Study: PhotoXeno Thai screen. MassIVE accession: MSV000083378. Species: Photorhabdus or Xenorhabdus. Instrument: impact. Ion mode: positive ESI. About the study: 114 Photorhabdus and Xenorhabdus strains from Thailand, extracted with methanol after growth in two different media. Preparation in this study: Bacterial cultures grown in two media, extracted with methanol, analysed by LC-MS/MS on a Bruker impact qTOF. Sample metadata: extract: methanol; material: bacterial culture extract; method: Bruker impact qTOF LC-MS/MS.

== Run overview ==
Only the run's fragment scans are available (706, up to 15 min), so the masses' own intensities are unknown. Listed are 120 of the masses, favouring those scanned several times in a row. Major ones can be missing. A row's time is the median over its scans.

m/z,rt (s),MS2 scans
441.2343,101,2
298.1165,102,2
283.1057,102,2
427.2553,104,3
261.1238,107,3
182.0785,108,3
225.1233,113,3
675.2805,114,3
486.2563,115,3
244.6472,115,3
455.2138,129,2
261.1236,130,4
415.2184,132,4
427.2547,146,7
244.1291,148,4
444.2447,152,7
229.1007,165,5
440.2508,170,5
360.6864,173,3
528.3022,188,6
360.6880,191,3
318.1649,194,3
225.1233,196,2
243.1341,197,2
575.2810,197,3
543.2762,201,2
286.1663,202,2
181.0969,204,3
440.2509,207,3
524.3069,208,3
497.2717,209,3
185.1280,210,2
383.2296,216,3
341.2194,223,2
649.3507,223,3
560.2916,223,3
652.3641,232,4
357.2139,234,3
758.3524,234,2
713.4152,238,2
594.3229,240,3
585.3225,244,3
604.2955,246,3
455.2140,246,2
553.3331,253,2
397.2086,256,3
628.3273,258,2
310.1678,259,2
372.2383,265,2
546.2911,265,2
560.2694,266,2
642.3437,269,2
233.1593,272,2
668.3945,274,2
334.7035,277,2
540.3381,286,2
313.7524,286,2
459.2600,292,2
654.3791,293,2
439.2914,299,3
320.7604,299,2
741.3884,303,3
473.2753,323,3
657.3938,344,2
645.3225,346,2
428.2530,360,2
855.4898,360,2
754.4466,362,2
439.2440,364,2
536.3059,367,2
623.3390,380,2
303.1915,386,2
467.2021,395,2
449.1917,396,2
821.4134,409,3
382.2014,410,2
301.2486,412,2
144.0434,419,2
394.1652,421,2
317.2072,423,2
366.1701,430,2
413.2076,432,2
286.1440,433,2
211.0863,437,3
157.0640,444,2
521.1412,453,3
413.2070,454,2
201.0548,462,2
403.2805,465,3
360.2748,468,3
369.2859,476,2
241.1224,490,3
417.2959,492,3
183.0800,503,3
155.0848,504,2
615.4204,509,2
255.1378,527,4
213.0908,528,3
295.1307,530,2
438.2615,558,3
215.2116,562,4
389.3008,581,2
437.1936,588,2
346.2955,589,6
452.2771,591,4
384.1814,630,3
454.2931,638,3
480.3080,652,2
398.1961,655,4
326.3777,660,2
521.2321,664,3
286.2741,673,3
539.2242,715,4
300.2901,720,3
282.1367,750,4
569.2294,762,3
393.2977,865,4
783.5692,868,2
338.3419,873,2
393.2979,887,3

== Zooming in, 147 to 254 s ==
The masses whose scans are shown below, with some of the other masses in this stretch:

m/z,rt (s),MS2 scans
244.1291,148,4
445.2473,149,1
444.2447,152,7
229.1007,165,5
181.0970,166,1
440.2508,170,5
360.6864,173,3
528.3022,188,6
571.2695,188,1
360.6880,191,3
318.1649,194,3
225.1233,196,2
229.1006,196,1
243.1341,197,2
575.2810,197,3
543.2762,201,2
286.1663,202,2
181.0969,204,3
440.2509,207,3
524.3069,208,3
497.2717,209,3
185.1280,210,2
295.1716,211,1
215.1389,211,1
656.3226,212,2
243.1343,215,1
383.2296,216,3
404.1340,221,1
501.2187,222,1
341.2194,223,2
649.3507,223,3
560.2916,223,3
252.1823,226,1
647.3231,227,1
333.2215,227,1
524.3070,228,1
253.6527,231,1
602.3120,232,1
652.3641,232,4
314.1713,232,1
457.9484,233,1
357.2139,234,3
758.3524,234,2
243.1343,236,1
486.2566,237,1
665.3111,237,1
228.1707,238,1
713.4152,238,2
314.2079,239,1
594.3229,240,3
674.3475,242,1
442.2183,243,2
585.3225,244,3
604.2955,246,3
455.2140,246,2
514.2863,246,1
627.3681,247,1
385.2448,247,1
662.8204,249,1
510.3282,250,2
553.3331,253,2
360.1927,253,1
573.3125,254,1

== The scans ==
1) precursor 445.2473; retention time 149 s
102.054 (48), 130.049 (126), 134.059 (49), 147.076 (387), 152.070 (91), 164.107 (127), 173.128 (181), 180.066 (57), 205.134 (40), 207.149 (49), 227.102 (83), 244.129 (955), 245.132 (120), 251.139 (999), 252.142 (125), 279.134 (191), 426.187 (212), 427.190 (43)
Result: Ion C19H34N5O7+, likely [M+H]+ of C19H33N5O7; structure open. The selected precursor is its M+1 isotope peak. Estimated probability 0.80.

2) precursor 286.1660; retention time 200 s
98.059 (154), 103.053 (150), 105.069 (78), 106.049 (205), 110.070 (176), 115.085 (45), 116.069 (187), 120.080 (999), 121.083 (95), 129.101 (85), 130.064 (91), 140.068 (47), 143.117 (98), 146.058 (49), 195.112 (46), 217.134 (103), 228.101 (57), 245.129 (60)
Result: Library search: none. Formula: undetermined. Low-mass fragments fit 116.069 C5H10NO2+, 106.049 C3H8NO3+.

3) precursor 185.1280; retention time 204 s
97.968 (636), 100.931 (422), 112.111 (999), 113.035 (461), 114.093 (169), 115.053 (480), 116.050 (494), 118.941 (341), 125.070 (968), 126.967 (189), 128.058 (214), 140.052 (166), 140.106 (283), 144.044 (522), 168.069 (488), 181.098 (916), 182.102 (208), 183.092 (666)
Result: Ion formula probably C9H17N2O2+. Some main peaks are unassigned, so the spectrum may be mixed.

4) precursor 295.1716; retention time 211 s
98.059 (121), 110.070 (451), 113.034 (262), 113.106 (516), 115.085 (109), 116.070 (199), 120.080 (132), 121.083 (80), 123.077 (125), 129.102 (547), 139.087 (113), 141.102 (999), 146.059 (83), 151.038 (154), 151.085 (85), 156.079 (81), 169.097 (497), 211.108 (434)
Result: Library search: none. Formula: undetermined. Low-mass fragments fit 121.083 C5H13O3+, 116.070 C5H10NO2+, 115.085 C5H11N2O+, 113.106 C6H13N2+.

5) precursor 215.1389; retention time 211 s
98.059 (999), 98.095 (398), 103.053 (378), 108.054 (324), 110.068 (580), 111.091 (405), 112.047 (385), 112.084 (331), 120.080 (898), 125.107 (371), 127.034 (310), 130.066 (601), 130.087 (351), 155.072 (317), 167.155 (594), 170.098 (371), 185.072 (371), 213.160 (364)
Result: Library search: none. Ranked ion formulas (unconfirmed): C10H19N2O3+ 0.09. Low-mass fragments fit 167.155 C10H19N2+, 125.107 C7H13N2+, 98.095 C6H12N+.

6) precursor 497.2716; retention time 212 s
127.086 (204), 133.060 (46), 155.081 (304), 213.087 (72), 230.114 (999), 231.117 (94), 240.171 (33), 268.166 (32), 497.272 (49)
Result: [M+H]+ of C22H36N6O7; a weak lead is CCC(C)C(NC(=O)C1CCCN1C(=O)CN)C(=O)N1CCCC1C(=O)NC(CC(N)=O)C(=O)O or something close to it. Estimated probability 0.52.
Fragment ions:
- 127.086 C6H11N2O+
- 133.060 C4H9N2O3+
- 155.081 C7H11N2O2+
- 497.272 C22H37N6O7+ precursor

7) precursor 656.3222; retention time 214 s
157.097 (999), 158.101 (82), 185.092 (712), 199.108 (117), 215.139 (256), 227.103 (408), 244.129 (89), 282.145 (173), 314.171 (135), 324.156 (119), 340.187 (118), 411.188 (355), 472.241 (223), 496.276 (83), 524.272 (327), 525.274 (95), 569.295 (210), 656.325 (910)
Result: [M+H]+ of C28H45N7O11; a weak lead is CCC(C)C(NC(=O)C(CCC(=O)O)NC(=O)C1CCCN1C(=O)C1CCCN1C(=O)C(N)CO)C(=O)NC(CC(N)=O)C(=O)O or something close to it. Estimated probability 0.51.
Fragment ions:
- 157.097 C7H13N2O2+
- 185.092 C8H13N2O3+
- 411.188 C18H27N4O7+
- 656.325 C28H46N7O11+ precursor
Ranked candidates for C28H45N7O11 [M+H]+:
- CCC(C)C(NC(=O)C(CCC(=O)O)NC(=O)C1CCCN1C(=O)C1CCCN1C(=O)C(N)CO)C(=O)NC(CC(N)=O)C(=O)O (0.28)
- other (0.72)

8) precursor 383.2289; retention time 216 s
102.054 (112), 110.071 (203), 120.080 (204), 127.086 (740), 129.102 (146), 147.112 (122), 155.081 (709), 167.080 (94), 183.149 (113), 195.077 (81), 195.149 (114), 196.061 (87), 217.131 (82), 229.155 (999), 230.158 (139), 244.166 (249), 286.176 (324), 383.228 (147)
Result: Ion C18H31N4O5+, likely [M+H]+ of C18H30N4O5; structure open. This scan alone may not settle the call. Estimated probability 0.72.
Fragment ions:
- 102.054 C4H8NO2+
- 110.071 C5H8N3+
- 127.086 C6H11N2O+
- 129.102 C6H13N2O+
- 147.112 C6H15N2O2+
- 155.081 C7H11N2O2+
- 167.080 C8H11N2O2+
- 183.149 C10H19N2O+
- 195.149 C11H19N2O+
- 217.131 C13H17N2O+
- 383.228 C18H31N4O5+ precursor

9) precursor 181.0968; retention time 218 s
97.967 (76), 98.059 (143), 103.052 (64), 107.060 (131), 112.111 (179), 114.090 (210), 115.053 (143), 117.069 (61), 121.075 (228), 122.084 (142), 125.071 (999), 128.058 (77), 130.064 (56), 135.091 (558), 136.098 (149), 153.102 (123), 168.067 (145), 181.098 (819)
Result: Ion formula probably C9H13N2O2+. Estimated probability 0.82.
Fragment ions:
- 98.059 C5H8NO+ (C4H5NO lost)
- 103.052 C8H7+ (CH6N2O2 lost)
- 107.060 C6H7N2+ (C3H6O2 lost)
- 114.090 C6H12NO+ (C3HNO lost)
- 121.075 C7H9N2+ (C2H4O2 lost)
- 125.071 C6H9N2O+ (C3H4O lost)
- 135.091 C8H11N2+ (CH2O2 lost)
- 153.102 C8H13N2O+ (CO lost)
- 181.098 C9H13N2O2+ precursor

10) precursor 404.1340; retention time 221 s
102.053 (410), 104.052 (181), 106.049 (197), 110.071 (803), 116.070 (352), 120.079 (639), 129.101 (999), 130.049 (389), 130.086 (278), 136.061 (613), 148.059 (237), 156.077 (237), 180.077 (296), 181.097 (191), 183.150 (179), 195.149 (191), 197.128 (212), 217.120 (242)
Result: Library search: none. Formula: undetermined. Low-mass fragments fit 116.070 C5H10NO2+, 106.049 C3H8NO3+, 102.053 C4H8NO2+.

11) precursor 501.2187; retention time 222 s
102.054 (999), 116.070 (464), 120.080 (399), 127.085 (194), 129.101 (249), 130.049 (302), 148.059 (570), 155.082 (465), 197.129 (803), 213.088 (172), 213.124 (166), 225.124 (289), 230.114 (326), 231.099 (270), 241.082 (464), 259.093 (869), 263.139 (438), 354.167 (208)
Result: Ion C21H33N4O10+, likely [M+H]+ of C21H32N4O10; structure open. Estimated probability 0.82. Likely class: Polypeptides. This scan alone may not settle the call.
Fragment ions:
- 102.054 C4H8NO2+
- 116.070 C5H10NO2+
- 127.085 C6H11N2O+
- 129.101 C6H13N2O+
- 130.049 C5H8NO3+
- 148.059 C5H10NO4+
- 155.082 C7H11N2O2+
- 197.129 C10H17N2O2+
- 231.099 C14H15O3+
Ranked candidates for C21H32N4O10 [M+H]+:
- CC(C)CC(NC(=O)C1CCC(=O)N1)C(=O)NC(CCC(=O)O)C(=O)NC(CCC(=O)O)C(=O)O (in silico) (0.07)
- CCC(C)C(NC(=O)C1CCC(=O)N1)C(=O)NC(CCC(=O)O)C(=O)NC(CCC(=O)O)C(=O)O (in silico) (0.06)
- other (0.87)

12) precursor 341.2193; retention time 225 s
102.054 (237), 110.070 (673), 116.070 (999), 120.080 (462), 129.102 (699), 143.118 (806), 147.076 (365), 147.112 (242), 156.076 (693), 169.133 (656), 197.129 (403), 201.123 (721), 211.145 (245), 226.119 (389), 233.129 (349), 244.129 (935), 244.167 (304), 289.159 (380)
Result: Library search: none. Formula: undetermined. Low-mass fragments fit 116.070 C5H10NO2+, 102.054 C4H8NO2+.

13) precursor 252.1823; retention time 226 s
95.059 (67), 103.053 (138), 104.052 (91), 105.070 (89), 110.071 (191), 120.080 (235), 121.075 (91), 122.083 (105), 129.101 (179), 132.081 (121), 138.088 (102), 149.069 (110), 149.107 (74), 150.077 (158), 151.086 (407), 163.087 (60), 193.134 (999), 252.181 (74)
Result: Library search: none. Formula: undetermined.

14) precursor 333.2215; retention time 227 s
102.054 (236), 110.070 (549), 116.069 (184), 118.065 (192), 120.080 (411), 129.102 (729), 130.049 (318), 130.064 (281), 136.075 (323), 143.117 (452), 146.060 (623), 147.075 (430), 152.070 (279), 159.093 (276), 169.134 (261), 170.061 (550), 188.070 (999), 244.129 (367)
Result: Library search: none. Formula: undetermined. Low-mass fragments fit 116.069 C5H10NO2+, 102.054 C4H8NO2+.

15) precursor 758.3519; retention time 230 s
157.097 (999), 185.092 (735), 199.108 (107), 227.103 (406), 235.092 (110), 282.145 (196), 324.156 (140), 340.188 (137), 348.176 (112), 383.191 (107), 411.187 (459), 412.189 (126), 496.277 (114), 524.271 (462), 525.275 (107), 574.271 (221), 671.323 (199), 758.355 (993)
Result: Ion formula probably C32H52N7O14+. Estimated probability 0.68.
Fragment ions:
- 157.097 C7H13N2O2+
- 185.092 C8H13N2O3+
- 199.108 C9H15N2O3+
- 671.323 C29H47N6O12+ (C3H5NO2 lost)
- 758.355 C32H52N7O14+ precursor

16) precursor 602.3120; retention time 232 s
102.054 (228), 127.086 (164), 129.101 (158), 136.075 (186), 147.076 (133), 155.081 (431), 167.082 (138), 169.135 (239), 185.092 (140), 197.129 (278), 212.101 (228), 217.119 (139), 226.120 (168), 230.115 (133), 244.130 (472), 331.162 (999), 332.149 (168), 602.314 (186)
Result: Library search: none. Formula: undetermined. Low-mass fragments fit 102.054 C4H8NO2+.

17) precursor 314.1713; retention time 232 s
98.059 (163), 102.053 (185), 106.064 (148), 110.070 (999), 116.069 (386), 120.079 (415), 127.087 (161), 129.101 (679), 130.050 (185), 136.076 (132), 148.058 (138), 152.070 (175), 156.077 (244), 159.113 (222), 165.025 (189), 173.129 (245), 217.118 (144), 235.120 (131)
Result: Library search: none. Formula: undetermined. Low-mass fragments fit 116.069 C5H10NO2+, 102.053 C4H8NO2+.

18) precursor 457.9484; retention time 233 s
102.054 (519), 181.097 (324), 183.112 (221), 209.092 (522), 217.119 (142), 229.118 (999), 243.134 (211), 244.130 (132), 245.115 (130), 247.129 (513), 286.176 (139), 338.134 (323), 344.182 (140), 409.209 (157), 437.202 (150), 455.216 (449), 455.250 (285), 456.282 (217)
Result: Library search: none. Formula: undetermined. Low-mass fragments fit 102.054 C4H8NO2+.

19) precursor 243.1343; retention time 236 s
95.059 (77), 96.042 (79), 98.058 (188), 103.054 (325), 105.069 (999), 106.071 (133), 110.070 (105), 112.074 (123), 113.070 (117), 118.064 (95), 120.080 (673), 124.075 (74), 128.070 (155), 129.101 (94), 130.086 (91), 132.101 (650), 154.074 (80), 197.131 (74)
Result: Ion C11H19N2O4+, likely [M+H]+ of C11H18N2O4; structure open. Estimated probability 0.82.
Fragment ions:
- 95.059 C5H7N2+
- 96.042 C5H6NO+
- 98.058 C5H8NO+
- 103.054 C8H7+
- 105.069 C8H9+
- 112.074 C6H10NO+
- 113.070 C5H9N2O+
- 118.064 C8H8N+
- 124.075 C7H10NO+
- 128.070 C6H10NO2+
- 129.101 C6H13N2O+
- 130.086 C6H12NO2+
- 132.101 C6H14NO2+
Ranked candidates for C11H18N2O4 [M+H]+:
- Pyroglutamylleucine, CC(C)CC(NC(=O)C1CCC(=O)N1)C(=O)O (0.10)
- CC(C)CC1NC(=O)C(CCC(=O)O)NC1=O (0.05)
- other (0.85)

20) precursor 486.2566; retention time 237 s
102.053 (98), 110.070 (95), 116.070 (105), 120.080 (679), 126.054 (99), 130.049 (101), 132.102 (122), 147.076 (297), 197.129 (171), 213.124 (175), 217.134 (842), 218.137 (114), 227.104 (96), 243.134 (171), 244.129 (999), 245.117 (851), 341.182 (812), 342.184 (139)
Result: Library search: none. Formula: undetermined. Low-mass fragments fit 116.070 C5H10NO2+, 102.053 C4H8NO2+.

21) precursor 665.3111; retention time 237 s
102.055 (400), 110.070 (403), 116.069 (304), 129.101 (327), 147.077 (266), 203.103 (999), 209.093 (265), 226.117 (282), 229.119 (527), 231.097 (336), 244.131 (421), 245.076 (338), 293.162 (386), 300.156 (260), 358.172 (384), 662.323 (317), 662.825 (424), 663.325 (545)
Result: Ion C30H45N6O11+, likely [M+H]+ of C30H44N6O11; structure open. This scan alone may not settle the call. Estimated probability 0.81.
Fragment ions:
- 102.055 C4H8NO2+
- 110.070 C5H8N3+
- 116.069 C5H10NO2+
- 129.101 C6H13N2O+
- 147.077 C5H11N2O3+
- 226.117 C10H16N3O3+
- 244.131 C15H18NO2+

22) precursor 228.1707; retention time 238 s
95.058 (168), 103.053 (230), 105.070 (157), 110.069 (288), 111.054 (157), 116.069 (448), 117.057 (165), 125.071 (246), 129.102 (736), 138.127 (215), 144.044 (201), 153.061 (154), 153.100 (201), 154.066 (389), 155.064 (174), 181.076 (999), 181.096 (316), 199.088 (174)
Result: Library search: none. Formula: undetermined. Low-mass fragments fit 138.127 C9H16N+, 116.069 C5H10NO2+.

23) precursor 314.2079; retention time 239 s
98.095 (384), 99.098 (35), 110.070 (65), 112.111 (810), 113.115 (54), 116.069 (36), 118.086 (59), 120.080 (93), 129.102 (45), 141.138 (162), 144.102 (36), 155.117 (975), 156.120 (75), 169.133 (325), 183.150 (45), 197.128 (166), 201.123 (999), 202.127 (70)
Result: Ion C15H28N3O4+, likely [M+H]+ of C15H27N3O4; structure open. Estimated probability 0.71.
Fragment ions:
- 98.095 C6H12N+
- 110.070 C5H8N3+
- 112.111 C7H14N+
- 118.086 C5H12NO2+
- 129.102 C6H13N2O+
- 141.138 C8H17N2+
- 155.117 C8H15N2O+
- 169.133 C9H17N2O+
- 183.150 C10H19N2O+
- 197.128 C10H17N2O2+
- 201.123 C9H17N2O3+

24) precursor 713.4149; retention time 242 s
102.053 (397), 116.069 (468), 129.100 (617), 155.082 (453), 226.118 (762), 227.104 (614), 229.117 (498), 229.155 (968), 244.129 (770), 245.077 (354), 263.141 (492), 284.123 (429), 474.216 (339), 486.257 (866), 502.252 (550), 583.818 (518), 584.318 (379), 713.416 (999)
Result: Ion C32H57N8O10+, likely [M+H]+ of C32H56N8O10; structure open. This scan alone may not settle the call. Estimated probability 0.85.
Fragment ions:
- 102.053 C4H8NO2+
- 116.069 C5H10NO2+
- 129.100 C6H13N2O+
- 155.082 C7H11N2O2+
- 263.141 C19H19O+
- 474.216 C19H32N5O9+
- 713.416 C32H57N8O10+ precursor

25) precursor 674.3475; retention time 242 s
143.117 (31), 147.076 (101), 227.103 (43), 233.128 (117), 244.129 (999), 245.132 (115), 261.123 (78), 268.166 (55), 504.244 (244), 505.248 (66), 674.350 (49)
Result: [M+H]+ of C32H47N7O9; a weak lead is CC(N)C(=O)NC(C(=O)N1CCCC1C(=O)NC(Cc1ccc(O)cc1)C(=O)N1CCCC1C(=O)NC(CCC(N)=O)C(=O)O)C(C)C or something close to it. Estimated probability 0.51.
Fragment ions:
- 147.076 C5H11N2O3+
- 674.350 C32H48N7O9+ precursor

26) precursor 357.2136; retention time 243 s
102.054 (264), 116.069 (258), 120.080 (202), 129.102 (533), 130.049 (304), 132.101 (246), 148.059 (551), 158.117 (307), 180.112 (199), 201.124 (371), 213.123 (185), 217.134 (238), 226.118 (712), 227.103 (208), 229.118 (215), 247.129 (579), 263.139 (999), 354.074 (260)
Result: Ion C16H29N4O5+, likely [M+H]+ of C16H28N4O5; structure open. This scan alone may not settle the call. Estimated probability 0.75.
Fragment ions:
- 102.054 C4H8NO2+
- 116.069 C5H10NO2+
- 129.102 C6H13N2O+
- 130.049 C5H8NO3+
- 132.101 C6H14NO2+
- 148.059 C5H10NO4+
- 158.117 C8H16NO2+
- 180.112 C9H14N3O+
- 213.123 C10H17N2O3+
- 217.134 C13H17N2O+
- 226.118 C10H16N3O3+
- 263.139 C14H19N2O3+
Ranked candidates for C16H28N4O5 [M+H]+:
- Pro-Gln-Ile, CCC(C)C(NC(=O)C(CCC(N)=O)NC(=O)C1CCCN1)C(=O)O (0.12)
- other (0.88)

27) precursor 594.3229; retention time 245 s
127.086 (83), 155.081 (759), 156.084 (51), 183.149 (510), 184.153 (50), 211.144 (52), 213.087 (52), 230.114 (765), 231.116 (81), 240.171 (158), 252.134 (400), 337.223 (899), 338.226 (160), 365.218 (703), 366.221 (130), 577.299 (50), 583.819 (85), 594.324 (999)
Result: [M+H]+ of C27H43N7O8; a weak lead is CCC(C)C(NC(=O)C1CCCN1C(=O)CNC(=O)C1CCCN1)C(=O)N1CCCC1C(=O)NC(CC(N)=O)C(=O)O or something close to it. Estimated probability 0.68.
Fragment ions:
- 127.086 C6H11N2O+
- 155.081 C7H11N2O2+
- 183.149 C10H19N2O+
- 211.144 C11H19N2O2+
- 577.299 C27H41N6O8+ (NH3 lost)
- 594.324 C27H44N7O8+ precursor

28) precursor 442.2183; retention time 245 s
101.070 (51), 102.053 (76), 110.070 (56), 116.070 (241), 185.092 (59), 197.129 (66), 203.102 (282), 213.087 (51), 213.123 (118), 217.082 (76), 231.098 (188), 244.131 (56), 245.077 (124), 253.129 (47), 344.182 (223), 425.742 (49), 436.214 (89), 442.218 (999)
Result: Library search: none. Formula: undetermined. Low-mass fragments fit 116.070 C5H10NO2+, 102.053 C4H8NO2+, 101.070 C4H9N2O+.

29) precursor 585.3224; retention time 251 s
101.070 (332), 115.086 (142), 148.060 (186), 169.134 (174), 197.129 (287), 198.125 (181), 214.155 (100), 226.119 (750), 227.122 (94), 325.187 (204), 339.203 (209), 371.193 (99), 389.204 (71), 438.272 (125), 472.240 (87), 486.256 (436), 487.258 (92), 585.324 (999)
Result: [M+H]+ of C26H44N6O9; a weak lead is CC(C)CC(NC(=O)C(CCC(N)=O)NC(=O)C1CCCN1C(=O)C(N)C(C)C)C(=O)NC(CCC(=O)O)C(=O)O or something close to it. Estimated probability 0.52.
Fragment ions:
- 101.070 C4H9N2O+
- 115.086 C5H11N2O+
- 169.134 C9H17N2O+
- 197.129 C10H17N2O2+
- 198.125 C14H16N+
- 325.187 C15H25N4O4+
- 339.203 C16H27N4O4+
- 371.193 C16H27N4O6+
- 486.256 C21H36N5O8+ (C5H9NO lost)
- 585.324 C26H45N6O9+ precursor
Ranked candidates for C26H44N6O9 [M+H]+:
- CC(C)CC(NC(=O)C(CCC(N)=O)NC(=O)C1CCCN1C(=O)C(N)C(C)C)C(=O)NC(CCC(=O)O)C(=O)O (0.22)
- CCC(C)C(NC(=O)C(CCC(N)=O)NC(=O)C1CCCN1C(=O)C(N)C(C)C)C(=O)NC(CCC(=O)O)C(=O)O (in silico) (0.04)
- other (0.74)

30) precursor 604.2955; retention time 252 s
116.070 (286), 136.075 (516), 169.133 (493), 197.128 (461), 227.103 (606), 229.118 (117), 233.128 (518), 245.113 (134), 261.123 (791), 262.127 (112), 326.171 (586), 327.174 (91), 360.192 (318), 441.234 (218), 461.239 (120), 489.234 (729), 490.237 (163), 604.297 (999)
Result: Likely beta-casochemotide-1, CC(C)C(NC(=O)C1CCCN1C(=O)C(N)Cc1ccc(O)cc1)C(=O)NC(CCC(=O)O)C(=O)N1CCCC1C(=O)O or a close isomer (C29H41N5O9, [M+H]+). Estimated probability 0.74.
Fragment ions:
- 116.070 C5H10NO2+
- 136.075 C8H10NO+
- 169.133 C9H17N2O+
- 197.128 C10H17N2O2+
- 489.234 C24H33N4O7+
- 604.297 C29H42N5O9+ precursor

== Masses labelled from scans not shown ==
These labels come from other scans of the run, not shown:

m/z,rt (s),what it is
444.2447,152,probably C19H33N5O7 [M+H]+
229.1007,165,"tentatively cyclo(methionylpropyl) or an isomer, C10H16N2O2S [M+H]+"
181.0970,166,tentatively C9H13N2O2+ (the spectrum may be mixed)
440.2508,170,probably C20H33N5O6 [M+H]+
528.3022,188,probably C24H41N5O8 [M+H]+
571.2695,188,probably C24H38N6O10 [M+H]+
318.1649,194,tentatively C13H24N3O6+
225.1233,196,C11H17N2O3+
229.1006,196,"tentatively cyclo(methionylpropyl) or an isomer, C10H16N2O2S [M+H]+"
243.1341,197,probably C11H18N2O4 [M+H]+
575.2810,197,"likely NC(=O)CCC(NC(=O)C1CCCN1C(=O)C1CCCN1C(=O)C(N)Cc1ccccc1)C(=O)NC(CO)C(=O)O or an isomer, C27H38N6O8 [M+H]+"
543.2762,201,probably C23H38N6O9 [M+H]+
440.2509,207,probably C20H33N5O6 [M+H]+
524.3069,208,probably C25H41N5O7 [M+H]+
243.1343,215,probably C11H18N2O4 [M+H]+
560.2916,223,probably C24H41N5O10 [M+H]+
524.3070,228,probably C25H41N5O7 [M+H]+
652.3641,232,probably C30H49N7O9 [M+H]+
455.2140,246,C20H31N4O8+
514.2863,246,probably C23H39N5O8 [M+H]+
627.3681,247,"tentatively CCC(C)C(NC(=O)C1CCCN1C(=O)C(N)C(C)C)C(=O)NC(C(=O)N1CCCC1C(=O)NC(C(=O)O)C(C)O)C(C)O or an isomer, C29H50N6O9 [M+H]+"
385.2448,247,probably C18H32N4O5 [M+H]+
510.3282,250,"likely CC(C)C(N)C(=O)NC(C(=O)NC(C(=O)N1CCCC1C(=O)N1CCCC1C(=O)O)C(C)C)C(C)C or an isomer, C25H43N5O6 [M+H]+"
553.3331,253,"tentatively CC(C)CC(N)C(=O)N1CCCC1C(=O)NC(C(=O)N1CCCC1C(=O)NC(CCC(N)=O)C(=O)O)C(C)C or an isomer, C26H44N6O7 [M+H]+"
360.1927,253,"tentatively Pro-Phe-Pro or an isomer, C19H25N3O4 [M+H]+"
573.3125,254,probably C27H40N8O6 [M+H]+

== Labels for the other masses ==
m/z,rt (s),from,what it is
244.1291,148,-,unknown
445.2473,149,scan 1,perhaps an isotope peak of C19H34N5O7+
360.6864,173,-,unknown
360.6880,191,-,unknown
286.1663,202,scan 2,unknown
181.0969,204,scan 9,tentatively C9H13N2O2+
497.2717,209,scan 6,"tentatively CCC(C)C(NC(=O)C1CCCN1C(=O)CN)C(=O)N1CCCC1C(=O)NC(CC(N)=O)C(=O)O or an isomer, C22H36N6O7 [M+H]+"
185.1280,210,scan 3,tentatively C9H17N2O2+ (the spectrum may be mixed)
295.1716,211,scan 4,unknown
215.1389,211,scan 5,unknown
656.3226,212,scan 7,"tentatively CCC(C)C(NC(=O)C(CCC(=O)O)NC(=O)C1CCCN1C(=O)C1CCCN1C(=O)C(N)CO)C(=O)NC(CC(N)=O)C(=O)O or an isomer, C28H45N7O11 [M+H]+"
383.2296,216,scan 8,probably C18H30N4O5 [M+H]+
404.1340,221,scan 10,unknown
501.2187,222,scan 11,probably C21H32N4O10 [M+H]+
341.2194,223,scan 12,unknown
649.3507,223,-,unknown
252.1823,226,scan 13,unknown
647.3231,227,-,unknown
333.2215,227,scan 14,unknown
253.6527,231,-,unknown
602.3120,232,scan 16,unknown
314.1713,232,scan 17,unknown
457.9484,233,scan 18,unknown
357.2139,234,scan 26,probably C16H28N4O5 [M+H]+
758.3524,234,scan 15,tentatively C32H52N7O14+
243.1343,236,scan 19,probably C11H18N2O4 [M+H]+
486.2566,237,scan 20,unknown
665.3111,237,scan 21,probably C30H44N6O11 [M+H]+
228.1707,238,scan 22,unknown
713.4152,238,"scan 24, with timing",probably [2M+H]+ of the molecule that gives 357.2139 (C16H28N4O5)
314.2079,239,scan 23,probably C15H27N3O4 [M+H]+
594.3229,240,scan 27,"tentatively CCC(C)C(NC(=O)C1CCCN1C(=O)CNC(=O)C1CCCN1)C(=O)N1CCCC1C(=O)NC(CC(N)=O)C(=O)O or an isomer, C27H43N7O8 [M+H]+"
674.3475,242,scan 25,"tentatively CC(N)C(=O)NC(C(=O)N1CCCC1C(=O)NC(Cc1ccc(O)cc1)C(=O)N1CCCC1C(=O)NC(CCC(N)=O)C(=O)O)C(C)C or an isomer, C32H47N7O9 [M+H]+"
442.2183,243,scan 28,unknown
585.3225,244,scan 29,"tentatively CC(C)CC(NC(=O)C(CCC(N)=O)NC(=O)C1CCCN1C(=O)C(N)C(C)C)C(=O)NC(CCC(=O)O)C(=O)O or an isomer, C26H44N6O9 [M+H]+"
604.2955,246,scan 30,"likely beta-casochemotide-1 or an isomer, C29H41N5O9 [M+H]+"
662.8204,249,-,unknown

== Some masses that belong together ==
- At 234 s, 2 masses probably come from one molecule, C16H28N4O5: 357.2139 [M+H]+ and 713.4152 [2M+H]+.